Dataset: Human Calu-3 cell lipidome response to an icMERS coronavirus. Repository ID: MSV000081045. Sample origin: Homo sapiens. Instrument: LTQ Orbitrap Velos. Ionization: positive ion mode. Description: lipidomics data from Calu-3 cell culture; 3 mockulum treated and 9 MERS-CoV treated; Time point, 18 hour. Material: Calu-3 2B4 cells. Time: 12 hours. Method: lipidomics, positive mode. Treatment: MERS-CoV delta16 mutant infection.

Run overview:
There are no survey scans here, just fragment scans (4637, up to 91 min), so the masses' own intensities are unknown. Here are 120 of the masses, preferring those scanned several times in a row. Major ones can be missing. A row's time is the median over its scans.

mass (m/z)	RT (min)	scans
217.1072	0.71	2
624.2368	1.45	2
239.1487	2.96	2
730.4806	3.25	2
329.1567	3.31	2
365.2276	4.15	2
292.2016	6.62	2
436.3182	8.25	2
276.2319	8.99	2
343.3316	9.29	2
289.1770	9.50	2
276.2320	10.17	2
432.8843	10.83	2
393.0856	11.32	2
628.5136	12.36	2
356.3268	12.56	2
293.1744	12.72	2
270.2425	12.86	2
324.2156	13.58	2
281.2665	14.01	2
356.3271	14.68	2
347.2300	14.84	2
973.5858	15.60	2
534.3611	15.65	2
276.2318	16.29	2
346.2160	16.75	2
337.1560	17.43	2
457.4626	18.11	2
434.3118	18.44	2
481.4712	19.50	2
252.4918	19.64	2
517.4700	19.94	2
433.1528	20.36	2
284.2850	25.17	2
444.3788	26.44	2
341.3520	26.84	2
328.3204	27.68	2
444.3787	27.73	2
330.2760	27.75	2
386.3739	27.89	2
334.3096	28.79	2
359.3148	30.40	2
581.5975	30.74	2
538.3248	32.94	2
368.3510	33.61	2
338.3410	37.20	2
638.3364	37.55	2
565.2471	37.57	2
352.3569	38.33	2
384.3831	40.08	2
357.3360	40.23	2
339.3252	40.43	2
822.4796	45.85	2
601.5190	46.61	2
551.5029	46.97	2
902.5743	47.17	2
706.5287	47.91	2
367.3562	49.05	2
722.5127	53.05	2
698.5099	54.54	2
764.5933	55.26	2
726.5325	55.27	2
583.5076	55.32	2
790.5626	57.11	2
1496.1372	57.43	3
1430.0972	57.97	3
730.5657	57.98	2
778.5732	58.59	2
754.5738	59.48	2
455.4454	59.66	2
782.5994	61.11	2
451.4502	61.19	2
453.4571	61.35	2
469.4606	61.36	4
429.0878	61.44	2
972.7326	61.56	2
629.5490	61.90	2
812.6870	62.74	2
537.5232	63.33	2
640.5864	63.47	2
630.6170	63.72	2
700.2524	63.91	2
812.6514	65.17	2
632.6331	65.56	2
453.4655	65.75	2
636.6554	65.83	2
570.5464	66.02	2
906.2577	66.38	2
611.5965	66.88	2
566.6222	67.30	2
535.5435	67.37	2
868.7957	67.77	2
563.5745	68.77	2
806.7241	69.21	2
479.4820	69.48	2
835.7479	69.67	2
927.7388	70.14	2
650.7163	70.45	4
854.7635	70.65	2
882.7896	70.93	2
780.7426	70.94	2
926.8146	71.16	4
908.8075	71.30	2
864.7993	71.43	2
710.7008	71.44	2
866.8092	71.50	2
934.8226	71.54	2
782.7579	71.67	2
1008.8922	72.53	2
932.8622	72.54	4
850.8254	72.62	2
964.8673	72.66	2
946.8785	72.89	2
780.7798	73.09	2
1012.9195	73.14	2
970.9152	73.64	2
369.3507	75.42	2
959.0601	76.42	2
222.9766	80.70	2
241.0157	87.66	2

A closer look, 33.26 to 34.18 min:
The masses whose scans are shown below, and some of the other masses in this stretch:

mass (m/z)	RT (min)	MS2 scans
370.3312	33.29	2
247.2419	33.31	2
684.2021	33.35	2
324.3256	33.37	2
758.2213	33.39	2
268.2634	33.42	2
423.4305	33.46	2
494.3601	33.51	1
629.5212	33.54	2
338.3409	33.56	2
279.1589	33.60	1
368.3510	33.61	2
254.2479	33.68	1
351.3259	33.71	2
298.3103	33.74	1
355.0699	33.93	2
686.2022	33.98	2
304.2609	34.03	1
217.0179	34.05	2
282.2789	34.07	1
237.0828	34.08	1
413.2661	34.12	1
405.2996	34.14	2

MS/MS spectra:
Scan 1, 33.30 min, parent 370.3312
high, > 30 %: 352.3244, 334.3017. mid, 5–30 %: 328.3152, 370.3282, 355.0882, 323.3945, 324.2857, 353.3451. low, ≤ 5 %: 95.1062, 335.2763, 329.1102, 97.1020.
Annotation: Best ion formula, uncertain: C22H44NO3+.

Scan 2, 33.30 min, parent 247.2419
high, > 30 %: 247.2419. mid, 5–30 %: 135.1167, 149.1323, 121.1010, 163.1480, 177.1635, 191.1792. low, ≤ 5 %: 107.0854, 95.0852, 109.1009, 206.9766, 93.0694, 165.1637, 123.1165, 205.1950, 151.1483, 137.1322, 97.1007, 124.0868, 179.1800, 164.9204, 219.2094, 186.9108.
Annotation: The ion is C18H31+. Estimated probability 1.00.
Assigned peaks: 93.0694 C7H9+; 95.0852 C7H11+; 97.1007 C7H13+; 107.0854 C8H11+; 109.1009 C8H13+; 121.1010 C9H13+; 123.1165 C9H15+; 135.1167 C10H15+; 137.1322 C10H17+; 149.1323 C11H17+ loss of C7H14; 151.1483 C11H19+ loss of C7H12; 163.1480 C12H19+ loss of C6H12; 165.1637 C12H21+ loss of C6H10; 177.1635 C13H21+ loss of C5H10; 179.1800 C13H23+ loss of C5H8; 191.1792 C14H23+ loss of C4H8; 205.1950 C15H25+ loss of C3H6; 247.2419 precursor

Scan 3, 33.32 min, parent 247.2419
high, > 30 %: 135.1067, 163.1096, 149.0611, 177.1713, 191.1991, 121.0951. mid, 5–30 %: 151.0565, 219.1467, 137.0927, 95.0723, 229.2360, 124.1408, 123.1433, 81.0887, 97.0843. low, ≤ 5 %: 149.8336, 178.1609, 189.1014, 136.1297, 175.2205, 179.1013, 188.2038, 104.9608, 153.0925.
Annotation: The ion is C18H31+. A better scan would help confirm this. Much of the strong signal is not assigned to this ion.

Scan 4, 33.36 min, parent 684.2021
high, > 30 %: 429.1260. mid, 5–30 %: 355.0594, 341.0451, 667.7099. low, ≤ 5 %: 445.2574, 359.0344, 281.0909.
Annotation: Reads as siloxane background ion. A better scan would help confirm this. Estimated probability 0.93.

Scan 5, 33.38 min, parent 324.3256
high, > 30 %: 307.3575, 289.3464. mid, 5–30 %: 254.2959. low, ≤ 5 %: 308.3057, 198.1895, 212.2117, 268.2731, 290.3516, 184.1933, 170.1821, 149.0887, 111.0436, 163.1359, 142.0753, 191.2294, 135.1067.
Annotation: The ion is C21H42NO+. A better scan would help confirm this. Much of the strong signal is not assigned to this ion.

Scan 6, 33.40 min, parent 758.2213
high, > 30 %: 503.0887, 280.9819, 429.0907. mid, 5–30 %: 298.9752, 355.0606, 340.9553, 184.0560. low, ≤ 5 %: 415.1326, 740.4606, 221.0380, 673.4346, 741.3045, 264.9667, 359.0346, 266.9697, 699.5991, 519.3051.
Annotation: Reads as siloxane background ion. A better scan would help confirm this. Estimated probability 0.93.

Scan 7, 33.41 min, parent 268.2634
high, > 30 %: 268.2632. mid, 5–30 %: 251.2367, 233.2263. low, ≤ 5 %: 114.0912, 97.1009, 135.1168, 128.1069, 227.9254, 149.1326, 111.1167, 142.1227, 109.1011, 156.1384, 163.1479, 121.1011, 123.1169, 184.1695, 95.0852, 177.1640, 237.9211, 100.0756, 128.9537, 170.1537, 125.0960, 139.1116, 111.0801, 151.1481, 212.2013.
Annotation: The ion is C17H34NO+. Estimated probability 0.98.
Assigned peaks: 95.0852 C7H11+; 97.1009 C7H13+; 100.0756 C5H10NO+; 109.1011 C8H13+; 111.0801 C7H11O+; 111.1167 C8H15+; 114.0912 C6H12NO+; 121.1011 C9H13+; 123.1169 C9H15+; 125.0960 C8H13O+; 128.1069 C7H14NO+; 135.1168 C10H15+; 139.1116 C9H15O+; 142.1227 C8H16NO+; 151.1481 C11H19+; 156.1384 C9H18NO+; 170.1537 C10H20NO+ loss of C7H14; 184.1695 C11H22NO+ loss of C6H12; 212.2013 C13H26NO+ loss of C4H8; 233.2263 C17H29+ loss of H2O + NH3; 251.2367 C17H31O+ loss of NH3; 268.2632 precursor

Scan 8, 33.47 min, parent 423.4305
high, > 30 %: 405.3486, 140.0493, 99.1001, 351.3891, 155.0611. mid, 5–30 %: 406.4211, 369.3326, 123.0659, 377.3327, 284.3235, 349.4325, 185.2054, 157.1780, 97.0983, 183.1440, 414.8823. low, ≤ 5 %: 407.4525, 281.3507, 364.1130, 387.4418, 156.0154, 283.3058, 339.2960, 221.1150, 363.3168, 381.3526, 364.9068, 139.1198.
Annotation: Best ion formula, uncertain: C27H55N2O+. A better scan would help confirm this. Much of the strong signal is not assigned to this ion.

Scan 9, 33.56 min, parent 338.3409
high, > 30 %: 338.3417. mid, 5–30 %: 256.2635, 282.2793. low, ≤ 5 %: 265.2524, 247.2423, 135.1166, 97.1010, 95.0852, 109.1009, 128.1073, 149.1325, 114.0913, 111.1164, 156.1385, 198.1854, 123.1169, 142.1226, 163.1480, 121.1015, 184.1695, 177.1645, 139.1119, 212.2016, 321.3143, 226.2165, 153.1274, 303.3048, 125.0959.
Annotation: Likely formula C22H43NO ([M+H]+, ion C22H44NO+). Estimated probability 0.97.
Assigned peaks: 95.0852 C7H11+; 97.1010 C7H13+; 109.1009 C8H13+; 111.1164 C8H15+; 114.0913 C6H12NO+; 128.1073 C7H14NO+; 135.1166 C10H15+; 149.1325 C11H17+; 156.1385 C9H18NO+; 256.2635 C16H34NO+ loss of C6H10; 265.2524 C18H33O+ loss of C4H11N; 282.2793 C18H36NO+ loss of C4H8; 338.3417 precursor

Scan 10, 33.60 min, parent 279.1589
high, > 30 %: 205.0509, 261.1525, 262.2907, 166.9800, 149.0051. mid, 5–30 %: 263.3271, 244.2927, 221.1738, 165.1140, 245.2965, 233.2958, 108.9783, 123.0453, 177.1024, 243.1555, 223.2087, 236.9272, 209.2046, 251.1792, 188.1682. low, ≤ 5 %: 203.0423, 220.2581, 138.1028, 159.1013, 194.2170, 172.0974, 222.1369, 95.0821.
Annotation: The ion is C16H23O4+. A better scan would help confirm this. Much of the strong signal is not assigned to this ion.

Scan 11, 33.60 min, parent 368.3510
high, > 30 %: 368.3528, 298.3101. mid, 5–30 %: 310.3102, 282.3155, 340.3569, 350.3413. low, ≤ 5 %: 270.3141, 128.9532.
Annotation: The ion is C23H46NO2+. Estimated probability 0.99.
Assigned peaks: 282.3155 C19H40N+ loss of C4H6O2; 298.3101 C19H40NO+ loss of C4H6O; 310.3102 C20H40NO+ loss of C3H6O; 340.3569 C22H46NO+ loss of CO; 350.3413 C23H44NO+ loss of H2O; 368.3528 precursor

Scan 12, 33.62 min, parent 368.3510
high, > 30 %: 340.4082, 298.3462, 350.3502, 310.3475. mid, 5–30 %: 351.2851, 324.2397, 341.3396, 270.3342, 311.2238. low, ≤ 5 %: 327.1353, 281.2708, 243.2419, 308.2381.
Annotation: Best ion formula, uncertain: C23H46NO2+. A better scan would help confirm this.

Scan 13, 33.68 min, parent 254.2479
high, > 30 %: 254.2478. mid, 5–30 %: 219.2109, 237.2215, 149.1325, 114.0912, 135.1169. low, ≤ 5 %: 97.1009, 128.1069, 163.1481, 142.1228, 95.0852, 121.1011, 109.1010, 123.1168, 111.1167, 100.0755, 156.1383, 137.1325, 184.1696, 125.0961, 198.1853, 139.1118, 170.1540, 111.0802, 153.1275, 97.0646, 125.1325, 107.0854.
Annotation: Likely formula C16H31NO ([M+H]+, ion C16H32NO+). Estimated probability 0.91. Likely class: Fatty Acyls.
Assigned peaks: 95.0852 C7H11+; 97.0646 C6H9O+; 97.1009 C7H13+; 100.0755 C5H10NO+; 107.0854 C8H11+; 109.1010 C8H13+; 111.0802 C7H11O+; 111.1167 C8H15+; 114.0912 C6H12NO+; 121.1011 C9H13+; 123.1168 C9H15+; 125.0961 C8H13O+; 125.1325 C9H17+; 128.1069 C7H14NO+; 135.1169 C10H15+; 137.1325 C10H17+; 139.1118 C9H15O+; 142.1228 C8H16NO+; 153.1275 C10H17O+; 156.1383 C9H18NO+ loss of C7H14; 170.1540 C10H20NO+ loss of C6H12; 184.1696 C11H22NO+ loss of C5H10; 198.1853 C12H24NO+ loss of C4H8; 219.2109 C16H27+ loss of H2O + NH3; 237.2215 C16H29O+ loss of NH3; 254.2478 precursor

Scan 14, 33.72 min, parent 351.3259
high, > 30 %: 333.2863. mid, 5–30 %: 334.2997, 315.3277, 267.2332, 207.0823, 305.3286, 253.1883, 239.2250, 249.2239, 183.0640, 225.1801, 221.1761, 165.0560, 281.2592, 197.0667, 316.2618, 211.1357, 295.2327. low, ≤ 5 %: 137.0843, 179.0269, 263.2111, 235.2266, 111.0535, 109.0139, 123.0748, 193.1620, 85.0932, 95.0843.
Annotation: Best ion formula, uncertain: C23H43O2+. A better scan would help confirm this. Much of the strong signal is not assigned to this ion.

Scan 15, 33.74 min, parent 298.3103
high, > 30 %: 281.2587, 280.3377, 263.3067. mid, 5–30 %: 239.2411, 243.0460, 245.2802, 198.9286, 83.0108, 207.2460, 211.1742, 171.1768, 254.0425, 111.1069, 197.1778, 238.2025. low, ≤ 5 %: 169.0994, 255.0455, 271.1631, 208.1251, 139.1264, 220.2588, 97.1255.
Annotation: Best ion formula, uncertain: C19H40NO+.

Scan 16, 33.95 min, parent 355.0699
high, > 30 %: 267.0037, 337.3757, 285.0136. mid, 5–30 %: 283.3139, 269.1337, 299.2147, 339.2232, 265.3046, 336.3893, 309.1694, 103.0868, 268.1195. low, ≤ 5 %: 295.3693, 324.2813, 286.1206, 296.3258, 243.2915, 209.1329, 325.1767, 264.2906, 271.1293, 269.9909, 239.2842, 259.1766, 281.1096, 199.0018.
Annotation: Reads as siloxane background ion. A better scan would help confirm this. Estimated probability 0.93.

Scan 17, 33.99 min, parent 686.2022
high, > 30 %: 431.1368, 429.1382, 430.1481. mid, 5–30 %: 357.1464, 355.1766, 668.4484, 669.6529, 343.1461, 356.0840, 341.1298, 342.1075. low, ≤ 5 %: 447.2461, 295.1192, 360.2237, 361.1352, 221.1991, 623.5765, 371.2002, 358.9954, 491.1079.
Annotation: Reads as siloxane background ion. A better scan would help confirm this. Estimated probability 0.93.

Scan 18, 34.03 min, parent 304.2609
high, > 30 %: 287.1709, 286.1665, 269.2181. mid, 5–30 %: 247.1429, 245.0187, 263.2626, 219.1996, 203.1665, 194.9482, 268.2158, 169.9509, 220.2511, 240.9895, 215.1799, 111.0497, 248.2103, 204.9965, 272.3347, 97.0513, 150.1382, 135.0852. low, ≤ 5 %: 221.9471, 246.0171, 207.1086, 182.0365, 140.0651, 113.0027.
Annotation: The ion is C18H35NNaO+. This ion alone may not settle the call.

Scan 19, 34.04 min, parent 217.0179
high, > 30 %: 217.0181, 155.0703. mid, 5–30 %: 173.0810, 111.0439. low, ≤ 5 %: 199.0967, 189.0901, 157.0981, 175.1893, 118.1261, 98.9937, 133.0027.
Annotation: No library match. Formula: undetermined. By mass alone: 111.0439 C6H7O2+.

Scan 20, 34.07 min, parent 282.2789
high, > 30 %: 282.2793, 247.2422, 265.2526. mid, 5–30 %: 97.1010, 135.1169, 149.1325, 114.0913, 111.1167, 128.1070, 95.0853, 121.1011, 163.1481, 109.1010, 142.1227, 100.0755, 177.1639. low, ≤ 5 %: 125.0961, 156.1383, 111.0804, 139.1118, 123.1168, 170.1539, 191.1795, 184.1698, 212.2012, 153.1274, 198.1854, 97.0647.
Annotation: C18H35NO, seen as [M+H]+: FA 18:1 amide. Class: fatty acid amide.
Assigned peaks: 95.0853 C7H11+; 97.0647 C6H9O+; 97.1010 C7H13+; 100.0755 C5H10NO+; 109.1010 C8H13+; 111.0804 C7H11O+; 111.1167 C8H15+; 114.0913 C6H12NO+; 121.1011 C9H13+; 123.1168 C9H15+; 125.0961 C8H13O+; 128.1070 C7H14NO+; 135.1169 C10H15+; 139.1118 C9H15O+; 142.1227 C8H16NO+; 149.1325 C11H17+; 153.1274 C10H17O+; 156.1383 C9H18NO+; 170.1539 C10H20NO+; 184.1698 C11H22NO+ loss of C7H14; 198.1854 C12H24NO+ loss of C6H12; 212.2012 C13H26NO+ loss of C5H10; 247.2422 C18H31+ loss of H2O + NH3; 265.2526 C18H33O+ loss of NH3; 282.2793 precursor

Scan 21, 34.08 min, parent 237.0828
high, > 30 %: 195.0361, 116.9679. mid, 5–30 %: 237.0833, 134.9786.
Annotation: Reads as inorganic or metal-containing ion. Estimated probability 0.93.

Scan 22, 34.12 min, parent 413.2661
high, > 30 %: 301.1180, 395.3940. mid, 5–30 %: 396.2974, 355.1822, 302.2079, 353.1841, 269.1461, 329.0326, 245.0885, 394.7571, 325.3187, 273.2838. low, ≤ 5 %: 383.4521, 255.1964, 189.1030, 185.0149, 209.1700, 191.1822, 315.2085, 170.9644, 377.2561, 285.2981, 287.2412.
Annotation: Best ion formula, uncertain: C24H38NaO4+. A better scan would help confirm this.

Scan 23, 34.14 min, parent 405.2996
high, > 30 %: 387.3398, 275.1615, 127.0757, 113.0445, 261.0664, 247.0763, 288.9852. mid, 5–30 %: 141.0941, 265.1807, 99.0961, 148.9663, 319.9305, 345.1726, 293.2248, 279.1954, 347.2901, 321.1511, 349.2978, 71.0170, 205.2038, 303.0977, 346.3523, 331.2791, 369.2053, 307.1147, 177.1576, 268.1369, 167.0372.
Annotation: Best ion formula, uncertain: C25H41O4+. Much of the strong signal is not assigned to this ion.

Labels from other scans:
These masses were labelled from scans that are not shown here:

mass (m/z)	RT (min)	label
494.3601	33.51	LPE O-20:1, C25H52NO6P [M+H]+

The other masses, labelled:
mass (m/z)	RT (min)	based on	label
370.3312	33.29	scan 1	tentatively C22H44NO3+
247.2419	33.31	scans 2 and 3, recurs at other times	C18H31+ (perhaps background, or a peak's tail)
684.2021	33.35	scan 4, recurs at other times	probably a siloxane background ion (perhaps background, or a peak's tail)
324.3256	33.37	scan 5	probably C21H42NO+ (the spectrum may be mixed)
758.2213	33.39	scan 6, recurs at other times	probably a siloxane background ion (perhaps background, or a peak's tail)
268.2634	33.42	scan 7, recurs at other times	C17H34NO+ (perhaps background, or a peak's tail)
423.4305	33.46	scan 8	tentatively C27H55N2O+ (the spectrum may be mixed)
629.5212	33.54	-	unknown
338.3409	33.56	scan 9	probably C22H43NO [M+H]+
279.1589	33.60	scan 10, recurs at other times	probably C16H23O4+ (the spectrum may be mixed) (perhaps background, or a peak's tail)
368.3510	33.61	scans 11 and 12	C23H46NO2+
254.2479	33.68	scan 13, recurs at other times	probably C16H31NO [M+H]+ (perhaps background, or a peak's tail)
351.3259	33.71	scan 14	tentatively C23H43O2+ (the spectrum may be mixed)
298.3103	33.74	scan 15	tentatively C19H40NO+
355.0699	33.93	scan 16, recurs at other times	probably a siloxane background ion (perhaps background, or a peak's tail)
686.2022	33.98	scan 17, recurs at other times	probably a siloxane background ion (perhaps background, or a peak's tail)
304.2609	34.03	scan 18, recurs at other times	probably C18H35NNaO+ (perhaps background, or a peak's tail)
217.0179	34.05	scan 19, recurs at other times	unknown (perhaps background, or a peak's tail)
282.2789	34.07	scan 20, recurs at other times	putatively FA 18:1 amide, C18H35NO [M+H]+, usually a lab contaminant (perhaps background, or a peak's tail)
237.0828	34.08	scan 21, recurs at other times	probably an inorganic or metal-containing ion (perhaps background, or a peak's tail)
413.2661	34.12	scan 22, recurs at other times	tentatively C24H38NaO4+ (perhaps background, or a peak's tail)
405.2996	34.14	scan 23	tentatively C25H41O4+ (the spectrum may be mixed)